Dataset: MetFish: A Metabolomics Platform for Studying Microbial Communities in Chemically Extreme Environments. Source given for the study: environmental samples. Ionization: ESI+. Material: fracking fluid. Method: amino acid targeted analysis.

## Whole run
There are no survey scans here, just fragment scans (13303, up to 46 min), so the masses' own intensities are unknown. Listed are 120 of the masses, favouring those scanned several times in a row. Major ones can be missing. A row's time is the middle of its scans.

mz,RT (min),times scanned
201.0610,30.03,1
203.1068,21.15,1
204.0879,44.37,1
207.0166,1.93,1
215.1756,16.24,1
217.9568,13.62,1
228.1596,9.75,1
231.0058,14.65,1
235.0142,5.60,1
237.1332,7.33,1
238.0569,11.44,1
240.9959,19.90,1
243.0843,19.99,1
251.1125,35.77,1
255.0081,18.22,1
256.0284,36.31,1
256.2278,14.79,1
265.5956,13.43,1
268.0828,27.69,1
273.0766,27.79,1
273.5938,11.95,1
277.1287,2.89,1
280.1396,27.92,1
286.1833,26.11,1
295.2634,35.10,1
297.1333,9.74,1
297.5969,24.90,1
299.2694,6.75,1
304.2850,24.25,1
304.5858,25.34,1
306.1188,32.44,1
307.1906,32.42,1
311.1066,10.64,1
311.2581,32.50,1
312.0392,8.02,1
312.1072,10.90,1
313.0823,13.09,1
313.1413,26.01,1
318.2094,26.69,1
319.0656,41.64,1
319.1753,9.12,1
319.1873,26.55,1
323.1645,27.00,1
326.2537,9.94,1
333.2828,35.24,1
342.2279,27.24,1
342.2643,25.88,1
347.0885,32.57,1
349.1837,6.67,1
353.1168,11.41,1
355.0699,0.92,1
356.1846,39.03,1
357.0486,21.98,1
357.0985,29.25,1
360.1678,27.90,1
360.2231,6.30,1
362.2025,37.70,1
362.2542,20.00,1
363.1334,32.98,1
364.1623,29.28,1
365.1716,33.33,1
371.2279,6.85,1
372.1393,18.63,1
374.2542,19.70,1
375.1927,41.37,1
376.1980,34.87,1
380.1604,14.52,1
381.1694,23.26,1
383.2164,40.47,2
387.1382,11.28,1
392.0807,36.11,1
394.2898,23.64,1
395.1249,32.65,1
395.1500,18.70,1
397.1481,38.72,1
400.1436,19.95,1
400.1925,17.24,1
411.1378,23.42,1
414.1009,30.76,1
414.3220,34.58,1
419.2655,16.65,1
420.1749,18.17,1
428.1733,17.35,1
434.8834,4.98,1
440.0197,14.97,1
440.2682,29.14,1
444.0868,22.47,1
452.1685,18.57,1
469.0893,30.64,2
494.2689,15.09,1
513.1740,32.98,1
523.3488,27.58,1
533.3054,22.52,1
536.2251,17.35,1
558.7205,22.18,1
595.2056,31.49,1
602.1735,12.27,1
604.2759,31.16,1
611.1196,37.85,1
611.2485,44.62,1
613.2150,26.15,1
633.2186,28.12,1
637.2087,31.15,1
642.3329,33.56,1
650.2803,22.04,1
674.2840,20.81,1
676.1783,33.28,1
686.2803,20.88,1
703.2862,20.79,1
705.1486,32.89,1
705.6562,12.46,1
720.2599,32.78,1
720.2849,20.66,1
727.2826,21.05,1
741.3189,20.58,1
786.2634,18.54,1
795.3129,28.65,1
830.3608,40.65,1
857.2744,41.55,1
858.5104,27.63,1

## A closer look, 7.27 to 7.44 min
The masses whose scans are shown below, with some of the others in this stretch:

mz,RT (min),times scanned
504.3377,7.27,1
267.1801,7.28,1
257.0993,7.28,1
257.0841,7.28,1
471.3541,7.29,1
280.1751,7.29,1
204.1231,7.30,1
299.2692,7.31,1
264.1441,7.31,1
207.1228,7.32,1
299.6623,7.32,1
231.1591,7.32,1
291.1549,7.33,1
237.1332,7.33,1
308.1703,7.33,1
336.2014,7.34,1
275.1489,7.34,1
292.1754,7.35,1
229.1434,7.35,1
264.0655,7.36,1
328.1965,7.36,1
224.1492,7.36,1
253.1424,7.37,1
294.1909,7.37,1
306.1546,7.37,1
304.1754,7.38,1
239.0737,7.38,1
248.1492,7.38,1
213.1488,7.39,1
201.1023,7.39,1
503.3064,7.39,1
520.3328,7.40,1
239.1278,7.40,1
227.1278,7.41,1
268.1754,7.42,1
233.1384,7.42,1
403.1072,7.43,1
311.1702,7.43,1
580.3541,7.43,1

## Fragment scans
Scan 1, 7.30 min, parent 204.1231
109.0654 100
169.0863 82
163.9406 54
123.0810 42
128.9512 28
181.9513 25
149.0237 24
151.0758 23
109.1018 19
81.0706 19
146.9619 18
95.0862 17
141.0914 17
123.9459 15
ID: Composition C9H18NO4+; not identified further. (p = 0.96).
Peaks: m/z 169.0863 C9H13O3+ (H2O + NH3 lost) | m/z 151.0758 C9H11O2+ (2 H2O + NH3 lost) | m/z 141.0914 C8H13O2+ (CH5NO2 lost) | m/z 123.0810 C8H11O+ | m/z 109.1018 C8H13+ (CH5NO4 lost) | m/z 109.0654 C7H9O+ | m/z 95.0862 C7H11+ (C2H7NO4 lost) | m/z 81.0706 C6H9+ (C3H9NO4 lost)

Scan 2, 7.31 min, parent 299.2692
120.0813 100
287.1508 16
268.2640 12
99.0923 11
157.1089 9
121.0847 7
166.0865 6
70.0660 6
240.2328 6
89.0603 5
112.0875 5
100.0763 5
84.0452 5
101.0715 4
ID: Fragments with one fitting formula: 99.0923 C5H11N2+, 70.0660 C4H8N+. Candidate ion formulas, none certain: C17H35N2O2+ 0.24.

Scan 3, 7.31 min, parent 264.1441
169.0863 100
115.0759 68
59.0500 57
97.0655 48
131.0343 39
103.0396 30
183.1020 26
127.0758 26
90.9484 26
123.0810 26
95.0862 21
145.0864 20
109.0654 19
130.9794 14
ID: Candidate ion formulas, none certain: C11H22NO6+ 0.78. If C11H22NO6+: fragments: 183.1020 C10H15O3+, 169.0863 C9H13O3+, 145.0864 C7H13O3+, 131.0343 C5H7O4+, 127.0758 C7H11O2+, 123.0810 C8H11O+, 115.0759 C6H11O2+, 109.0654 C7H9O+, 103.0396 C4H7O3+, 97.0655 C6H9O+, 95.0862 C7H11+, 59.0500 C3H7O+.

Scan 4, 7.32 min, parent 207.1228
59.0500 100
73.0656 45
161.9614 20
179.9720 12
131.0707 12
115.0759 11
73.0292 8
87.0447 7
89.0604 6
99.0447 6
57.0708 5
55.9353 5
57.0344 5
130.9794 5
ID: C9H19O5+; most likely C9H18O5 as [M+H]+. No structure assigned. (p = 0.85).
Peaks: m/z 131.0707 C6H11O3+ (C3H8O2 lost) | m/z 115.0759 C6H11O2+ (C3H8O3 lost) | m/z 99.0447 C5H7O2+ | m/z 89.0604 C4H9O2+ (C5H10O3 lost) | m/z 87.0447 C4H7O2+ (C5H12O3 lost) | m/z 73.0656 C4H9O+ (C5H10O4 lost) | m/z 73.0292 C3H5O2+ (C6H14O3 lost) | m/z 59.0500 C3H7O+ (C6H12O4 lost) | m/z 57.0708 C4H9+ (C5H10O5 lost) | m/z 57.0344 C3H5O+ (C6H14O4 lost)

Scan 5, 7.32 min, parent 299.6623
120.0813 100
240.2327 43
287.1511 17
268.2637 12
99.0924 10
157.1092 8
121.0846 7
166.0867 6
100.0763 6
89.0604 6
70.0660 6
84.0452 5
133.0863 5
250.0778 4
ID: Fragments with one fitting formula: 99.0924 C5H11N2+, 89.0604 C4H9O2+, 84.0452 C4H6NO+, 70.0660 C4H8N+.

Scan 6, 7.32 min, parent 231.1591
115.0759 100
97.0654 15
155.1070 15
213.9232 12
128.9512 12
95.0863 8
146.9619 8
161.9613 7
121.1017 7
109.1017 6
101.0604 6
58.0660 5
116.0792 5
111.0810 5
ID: C12H23O4+; most likely C12H22O4 as [M+H]+. No structure assigned. (p = 0.88).
Peaks: m/z 155.1070 C9H15O2+ (C3H8O2 lost) | m/z 121.1017 C9H13+ | m/z 115.0759 C6H11O2+ (C6H12O2 lost) | m/z 111.0810 C7H11O+ (C5H12O3 lost) | m/z 109.1017 C8H13+ (C4H10O4 lost) | m/z 101.0604 C5H9O2+ (C7H14O2 lost) | m/z 97.0654 C6H9O+ (C6H14O3 lost) | m/z 95.0863 C7H11+ (C5H12O4 lost)

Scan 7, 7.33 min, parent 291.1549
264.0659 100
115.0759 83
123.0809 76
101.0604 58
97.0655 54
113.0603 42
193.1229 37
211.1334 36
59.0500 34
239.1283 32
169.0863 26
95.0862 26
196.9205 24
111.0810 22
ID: Fragments with one fitting formula: 123.0809 C8H11O+, 115.0759 C6H11O2+, 113.0603 C6H9O2+, 111.0810 C7H11O+, 101.0604 C5H9O2+, 97.0655 C6H9O+, 95.0862 C7H11+, 59.0500 C3H7O+.

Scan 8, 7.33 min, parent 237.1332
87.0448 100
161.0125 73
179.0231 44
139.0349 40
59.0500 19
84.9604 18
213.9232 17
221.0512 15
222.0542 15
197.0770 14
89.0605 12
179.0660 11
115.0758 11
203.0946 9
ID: Ion formula probably C10H21O6+.

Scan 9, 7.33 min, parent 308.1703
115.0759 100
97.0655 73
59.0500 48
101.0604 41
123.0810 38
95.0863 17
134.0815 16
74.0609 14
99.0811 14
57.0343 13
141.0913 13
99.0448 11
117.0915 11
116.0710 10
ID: C13H26NO7+; most likely C13H22O7 as [M+NH4]+. No structure assigned. (p = 0.86).
Peaks: m/z 141.0913 C8H13O2+ (C5H13NO5 lost) | m/z 123.0810 C8H11O+ | m/z 117.0915 C6H13O2+ (C7H13NO5 lost) | m/z 115.0759 C6H11O2+ (C7H15NO5 lost) | m/z 101.0604 C5H9O2+ | m/z 99.0811 C6H11O+ | m/z 99.0448 C5H7O2+ | m/z 97.0655 C6H9O+ | m/z 95.0863 C7H11+ | m/z 59.0500 C3H7O+ | m/z 57.0343 C3H5O+

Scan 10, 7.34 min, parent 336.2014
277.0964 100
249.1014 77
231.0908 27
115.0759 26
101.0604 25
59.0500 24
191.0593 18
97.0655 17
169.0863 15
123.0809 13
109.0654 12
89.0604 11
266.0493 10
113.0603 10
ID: Ion formula probably C15H30NO7+. Another ion of the same compound would help confirm this. Much of the strong signal is not assigned to this ion.

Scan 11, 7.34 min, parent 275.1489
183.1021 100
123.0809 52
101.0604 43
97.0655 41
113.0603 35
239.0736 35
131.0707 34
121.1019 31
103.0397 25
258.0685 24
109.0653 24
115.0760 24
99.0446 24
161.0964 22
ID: Ion formula probably C13H23O6+. (p = 0.57).
Peaks: m/z 183.1021 C10H15O3+ (C3H8O3 lost) | m/z 161.0964 C11H13O+ | m/z 131.0707 C6H11O3+ (C7H12O3 lost) | m/z 123.0809 C8H11O+ (C5H12O5 lost) | m/z 121.1019 C9H13+ (C4H10O6 lost) | m/z 115.0760 C6H11O2+ (C7H12O4 lost) | m/z 113.0603 C6H9O2+ (C7H14O4 lost) | m/z 109.0653 C7H9O+ (C6H14O5 lost) | m/z 103.0397 C4H7O3+ (C9H16O3 lost) | m/z 101.0604 C5H9O2+ (C8H14O4 lost) | m/z 99.0446 C5H7O2+ (C8H16O4 lost) | m/z 97.0655 C6H9O+ (C7H14O5 lost)

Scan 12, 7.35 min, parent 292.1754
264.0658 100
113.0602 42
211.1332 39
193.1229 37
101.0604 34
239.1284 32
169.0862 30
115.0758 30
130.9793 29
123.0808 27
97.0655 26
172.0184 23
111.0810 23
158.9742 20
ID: Fragments with one fitting formula: 115.0758 C6H11O2+, 113.0602 C6H9O2+, 111.0810 C7H11O+, 101.0604 C5H9O2+, 97.0655 C6H9O+.

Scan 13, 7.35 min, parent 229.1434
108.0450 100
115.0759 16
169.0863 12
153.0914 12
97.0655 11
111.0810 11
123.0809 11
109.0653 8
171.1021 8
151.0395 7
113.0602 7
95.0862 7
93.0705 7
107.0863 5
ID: Ion formula probably C12H21O4+. This spectrum alone may not be enough to confirm it.

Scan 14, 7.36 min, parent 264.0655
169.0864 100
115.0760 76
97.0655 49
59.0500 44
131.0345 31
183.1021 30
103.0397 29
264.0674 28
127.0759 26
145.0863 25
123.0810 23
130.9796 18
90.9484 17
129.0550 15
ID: Fragments with one fitting formula: 127.0759 C7H11O2+, 123.0810 C8H11O+, 115.0760 C6H11O2+, 103.0397 C4H7O3+, 97.0655 C6H9O+, 59.0500 C3H7O+.

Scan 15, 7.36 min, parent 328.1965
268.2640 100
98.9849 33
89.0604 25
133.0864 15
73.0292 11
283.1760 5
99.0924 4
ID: Composition C13H30NO8+; not identified further. This scan alone may not settle the call. Much of the strong signal is not assigned to this ion.

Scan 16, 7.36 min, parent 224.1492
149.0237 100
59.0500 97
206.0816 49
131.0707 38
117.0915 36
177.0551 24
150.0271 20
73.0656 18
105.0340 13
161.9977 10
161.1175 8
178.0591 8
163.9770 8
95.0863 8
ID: Comes out with scan 4, and the two masses fit one molecule, C9H18O5, as [M+H]+ there and [M+NH4]+ here. So this ion is probably C9H22NO5+.
Peaks: m/z 161.1175 C8H17O3+ (CH5NO2 lost) | m/z 131.0707 C6H11O3+ | m/z 117.0915 C6H13O2+ (C3H9NO3 lost) | m/z 105.0340 C7H5O+ | m/z 95.0863 C7H11+ | m/z 73.0656 C4H9O+ (C5H13NO4 lost) | m/z 59.0500 C3H7O+ (C6H15NO4 lost)

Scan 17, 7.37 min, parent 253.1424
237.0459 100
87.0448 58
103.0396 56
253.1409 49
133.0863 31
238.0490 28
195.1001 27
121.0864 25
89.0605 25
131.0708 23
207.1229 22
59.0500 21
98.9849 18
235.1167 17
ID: Ion formula probably C12H22NaO4+. Another ion of the same compound would help confirm this. (p = 0.68).
Peaks: m/z 253.1409 precursor | m/z 195.1001 C9H16NaO3+ (C3H6O lost) | m/z 133.0863 C6H13O3+ (C6H9NaO lost) | m/z 131.0708 C6H11O3+ (C6H11NaO lost) | m/z 121.0864 C5H13O3+ (C7H9NaO lost) | m/z 103.0396 C4H7O3+ (C8H15NaO lost) | m/z 89.0605 C4H9O2+ (C8H13NaO2 lost) | m/z 87.0448 C4H7O2+ (C8H15NaO2 lost) | m/z 59.0500 C3H7O+ (C9H15NaO3 lost)

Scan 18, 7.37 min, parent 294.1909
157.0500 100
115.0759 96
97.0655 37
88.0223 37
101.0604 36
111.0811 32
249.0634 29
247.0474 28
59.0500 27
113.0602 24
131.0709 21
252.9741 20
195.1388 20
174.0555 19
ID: Fragments with one fitting formula: 131.0709 C6H11O3+, 115.0759 C6H11O2+, 111.0811 C7H11O+, 101.0604 C5H9O2+, 97.0655 C6H9O+, 59.0500 C3H7O+.

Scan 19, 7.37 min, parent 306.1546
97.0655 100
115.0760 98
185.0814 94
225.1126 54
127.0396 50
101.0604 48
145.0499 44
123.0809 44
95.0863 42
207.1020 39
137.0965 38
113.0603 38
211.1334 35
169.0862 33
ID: Ion formula probably C13H24NO7+. (p = 0.57).
Peaks: m/z 225.1126 C12H17O4+ | m/z 211.1334 C12H19O3+ (CH5NO4 lost) | m/z 207.1020 C12H15O3+ | m/z 185.0814 C9H13O4+ (C4H11NO3 lost) | m/z 169.0862 C9H13O3+ (C4H11NO4 lost) | m/z 145.0499 C6H9O4+ (C7H15NO3 lost) | m/z 137.0965 C9H13O+ (C4H11NO6 lost) | m/z 127.0396 C6H7O3+ (C7H17NO4 lost) | m/z 123.0809 C8H11O+ (C5H13NO6 lost) | m/z 115.0760 C6H11O2+ (C7H13NO5 lost) | m/z 113.0603 C6H9O2+ (C7H15NO5 lost) | m/z 101.0604 C5H9O2+ | m/z 97.0655 C6H9O+ | m/z 95.0863 C7H11+

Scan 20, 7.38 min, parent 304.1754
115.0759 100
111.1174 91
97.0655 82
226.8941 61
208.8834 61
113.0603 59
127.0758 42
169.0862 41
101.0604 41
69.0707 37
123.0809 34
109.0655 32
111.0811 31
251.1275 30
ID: Ion formula probably C14H26NO6+. (p = 0.76).
Peaks: m/z 169.0862 C9H13O3+ (C5H13NO3 lost) | m/z 127.0758 C7H11O2+ (C7H15NO4 lost) | m/z 123.0809 C8H11O+ (C6H15NO5 lost) | m/z 115.0759 C6H11O2+ (C8H15NO4 lost) | m/z 113.0603 C6H9O2+ (C8H17NO4 lost) | m/z 111.1174 C8H15+ (C6H11NO6 lost) | m/z 111.0811 C7H11O+ (C7H15NO5 lost) | m/z 109.0655 C7H9O+ (C7H17NO5 lost) | m/z 101.0604 C5H9O2+ | m/z 97.0655 C6H9O+ | m/z 69.0707 C5H9+

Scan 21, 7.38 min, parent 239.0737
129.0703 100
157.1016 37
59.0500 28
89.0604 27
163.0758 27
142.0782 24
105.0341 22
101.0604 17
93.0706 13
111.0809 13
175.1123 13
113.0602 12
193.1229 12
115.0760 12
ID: Candidate ion formulas, none certain: C12H15O3S+ 0.76. If C12H15O3S+: fragments: 175.1123 C12H15O+, 163.0758 C10H11O2+, 157.1016 C12H13+, 129.0703 C10H9+, 115.0760 C6H11O2+, 113.0602 C6H9O2+, 111.0809 C7H11O+, 105.0341 C7H5O+, 101.0604 C5H9O2+, 93.0706 C7H9+, 59.0500 C3H7O+.

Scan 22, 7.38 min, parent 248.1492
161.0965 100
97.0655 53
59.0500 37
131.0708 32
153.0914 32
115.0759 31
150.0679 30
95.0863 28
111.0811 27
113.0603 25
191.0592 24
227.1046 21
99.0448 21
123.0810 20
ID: C11H22NO5+; most likely C11H18O5 as [M+NH4]+. No structure assigned. (p = 0.85).
Peaks: m/z 153.0914 C9H13O2+ | m/z 150.0679 C9H10O2+• | m/z 131.0708 C6H11O3+ (C5H11NO2 lost) | m/z 123.0810 C8H11O+ | m/z 115.0759 C6H11O2+ (C5H11NO3 lost) | m/z 113.0603 C6H9O2+ (C5H13NO3 lost) | m/z 111.0811 C7H11O+ (C4H11NO4 lost) | m/z 99.0448 C5H7O2+ (C6H15NO3 lost) | m/z 97.0655 C6H9O+ (C5H13NO4 lost) | m/z 95.0863 C7H11+ (C4H11NO5 lost) | m/z 59.0500 C3H7O+ (C8H15NO4 lost)

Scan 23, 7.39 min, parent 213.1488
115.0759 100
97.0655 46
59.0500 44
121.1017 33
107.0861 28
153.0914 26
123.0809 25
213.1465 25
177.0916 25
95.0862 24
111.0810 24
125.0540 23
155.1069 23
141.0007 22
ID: C12H21O3+; most likely C12H20O3 as [M+H]+. No structure assigned. (p = 0.95).
Peaks: m/z 155.1069 C9H15O2+ (C3H6O lost) | m/z 153.0914 C9H13O2+ (C3H8O lost) | m/z 123.0809 C8H11O+ (C4H10O2 lost) | m/z 121.1017 C9H13+ (C3H8O3 lost) | m/z 115.0759 C6H11O2+ (C6H10O lost) | m/z 111.0810 C7H11O+ (C5H10O2 lost) | m/z 107.0861 C8H11+ (C4H10O3 lost) | m/z 97.0655 C6H9O+ (C6H12O2 lost) | m/z 95.0862 C7H11+ (C5H10O3 lost) | m/z 59.0500 C3H7O+ (C9H14O2 lost)

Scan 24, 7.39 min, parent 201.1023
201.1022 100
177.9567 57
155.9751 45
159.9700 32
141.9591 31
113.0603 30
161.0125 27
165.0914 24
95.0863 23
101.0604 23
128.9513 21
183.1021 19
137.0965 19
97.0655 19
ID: Composition C12H13N2O+; not identified further. Much of the strong signal is not assigned to this ion.

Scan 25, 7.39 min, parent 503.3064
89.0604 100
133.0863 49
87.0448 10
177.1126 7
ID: undecaethylene glycol, C22H46O12, [M+H]+, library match (level 2). SMILES OCCOCCOCCOCCOCCOCCOCCOCCOCCOCCOCCO. Belongs to Organooxygen compounds.
Peaks: m/z 177.1126 C8H17O4+ (piece *CCOCCOCCOCCO) | m/z 133.0863 C6H13O3+ (piece *CCOCCOCCO) | m/z 89.0604 C4H9O2+ (piece *CCOCCO) | m/z 87.0448 C4H7O2+

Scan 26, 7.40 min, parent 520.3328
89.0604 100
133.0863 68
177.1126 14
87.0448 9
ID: Elutes with scan 25, and the two masses fit one molecule, C22H46O12, as [M+H]+ there and [M+NH4]+ here. [M+NH4]+, C22H46O12, OCCOCCOCCOCCOCCOCCOCCOCCOCCOCCOCCO, undecaethylene glycol [level 2]. Belongs to Organic oxygen compounds > Organooxygen compounds.
Peaks: m/z 177.1126 C8H17O4+ (piece *CCOCCOCCOCCO) | m/z 133.0863 C6H13O3+ (piece *CCOCCOCCO) | m/z 89.0604 C4H9O2+ (piece *CCOCCO) | m/z 87.0448 C4H7O2+

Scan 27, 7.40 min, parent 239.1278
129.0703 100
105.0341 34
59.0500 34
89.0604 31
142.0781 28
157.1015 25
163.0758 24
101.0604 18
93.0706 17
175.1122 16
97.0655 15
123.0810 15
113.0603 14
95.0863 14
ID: Ion formula probably C13H19O4+. (p = 0.80).
Peaks: m/z 175.1122 C12H15O+ (CH2O2 + H2O lost) | m/z 163.0758 C10H11O2+ (C3H8O2 lost) | m/z 157.1015 C12H13+ | m/z 142.0781 C11H10+• | m/z 129.0703 C10H9+ | m/z 123.0810 C8H11O+ (C5H8O3 lost) | m/z 113.0603 C6H9O2+ (C7H10O2 lost) | m/z 105.0341 C7H5O+ (C6H14O3 lost) | m/z 101.0604 C5H9O2+ (C8H10O2 lost) | m/z 97.0655 C6H9O+ (C7H10O3 lost) | m/z 95.0863 C7H11+ (C6H8O4 lost) | m/z 93.0706 C7H9+ (C6H10O4 lost) | m/z 89.0604 C4H9O2+ (C9H10O2 lost) | m/z 59.0500 C3H7O+ (C10H12O3 lost)

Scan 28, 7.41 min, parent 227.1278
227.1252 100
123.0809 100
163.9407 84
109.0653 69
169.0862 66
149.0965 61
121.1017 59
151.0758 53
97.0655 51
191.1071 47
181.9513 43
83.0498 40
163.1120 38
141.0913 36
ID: Neutral losses: 2 H2O to 191.1071, CH2O2 + H2O to 163.1120. Fragments with one fitting formula: 123.0809 C8H11O+, 121.1017 C9H13+, 109.0653 C7H9O+, 97.0655 C6H9O+, 83.0498 C5H7O+.

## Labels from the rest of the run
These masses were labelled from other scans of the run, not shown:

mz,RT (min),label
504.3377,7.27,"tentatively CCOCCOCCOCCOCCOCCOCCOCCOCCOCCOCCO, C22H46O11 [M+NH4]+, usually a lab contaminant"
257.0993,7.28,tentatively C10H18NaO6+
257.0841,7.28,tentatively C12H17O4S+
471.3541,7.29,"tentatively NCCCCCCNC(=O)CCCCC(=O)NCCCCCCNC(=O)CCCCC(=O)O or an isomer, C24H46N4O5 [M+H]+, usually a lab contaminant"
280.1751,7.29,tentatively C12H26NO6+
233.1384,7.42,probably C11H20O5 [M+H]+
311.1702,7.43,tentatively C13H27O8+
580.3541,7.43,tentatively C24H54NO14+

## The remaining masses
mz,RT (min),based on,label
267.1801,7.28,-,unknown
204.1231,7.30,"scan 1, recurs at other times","C9H18NO4+ (perhaps background, or a peak's tail)"
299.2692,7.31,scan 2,unknown
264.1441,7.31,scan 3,unknown
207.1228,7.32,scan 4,probably C9H18O5 [M+H]+
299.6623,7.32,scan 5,unknown
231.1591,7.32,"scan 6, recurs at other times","probably C12H22O4 [M+H]+ (perhaps background, or a peak's tail)"
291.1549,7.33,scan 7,unknown
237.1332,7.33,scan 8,tentatively C10H21O6+
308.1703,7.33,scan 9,probably C13H22O7 [M+NH4]+
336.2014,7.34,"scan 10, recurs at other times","tentatively C15H30NO7+ (the spectrum may be mixed) (perhaps background, or a peak's tail)"
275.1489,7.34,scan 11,tentatively C13H23O6+
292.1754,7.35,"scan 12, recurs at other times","unknown (perhaps background, or a peak's tail)"
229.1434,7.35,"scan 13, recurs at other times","tentatively C12H21O4+ (perhaps background, or a peak's tail)"
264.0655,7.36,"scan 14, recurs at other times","unknown (perhaps background, or a peak's tail)"
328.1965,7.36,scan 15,probably C13H30NO8+ (the spectrum may be mixed)
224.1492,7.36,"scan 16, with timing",probably [M+NH4]+ of the molecule that gives 207.1228 (C9H18O5)
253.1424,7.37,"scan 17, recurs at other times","tentatively C12H22NaO4+ (perhaps background, or a peak's tail)"
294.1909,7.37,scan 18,unknown
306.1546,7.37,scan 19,tentatively C13H24NO7+
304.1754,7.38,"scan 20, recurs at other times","tentatively C14H26NO6+ (perhaps background, or a peak's tail)"
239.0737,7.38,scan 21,unknown
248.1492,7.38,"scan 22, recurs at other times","probably C11H18O5 [M+NH4]+ (perhaps background, or a peak's tail)"
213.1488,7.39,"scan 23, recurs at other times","probably C12H20O3 [M+H]+ (perhaps background, or a peak's tail)"
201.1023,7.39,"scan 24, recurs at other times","probably C12H13N2O+ (the spectrum may be mixed) (perhaps background, or a peak's tail)"
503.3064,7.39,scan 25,"putatively undecaethylene glycol, C22H46O12 [M+H]+, usually a lab contaminant"
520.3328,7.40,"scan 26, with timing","probably [M+NH4]+ of the molecule that gives 503.3064 (putatively undecaethylene glycol), usually a lab contaminant"
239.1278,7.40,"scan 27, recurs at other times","tentatively C13H19O4+ (perhaps background, or a peak's tail)"
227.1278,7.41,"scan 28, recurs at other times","unknown (perhaps background, or a peak's tail)"
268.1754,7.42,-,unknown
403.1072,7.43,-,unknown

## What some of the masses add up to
- At 7.32 min, 2 masses probably come from one molecule, C9H18O5: 207.1228 [M+H]+ and 224.1492 [M+NH4]+.
- At 7.39 min, 2 masses probably come from one molecule, putatively undecaethylene glycol (C22H46O12), usually a lab contaminant: 503.3064 [M+H]+ and 520.3328 [M+NH4]+.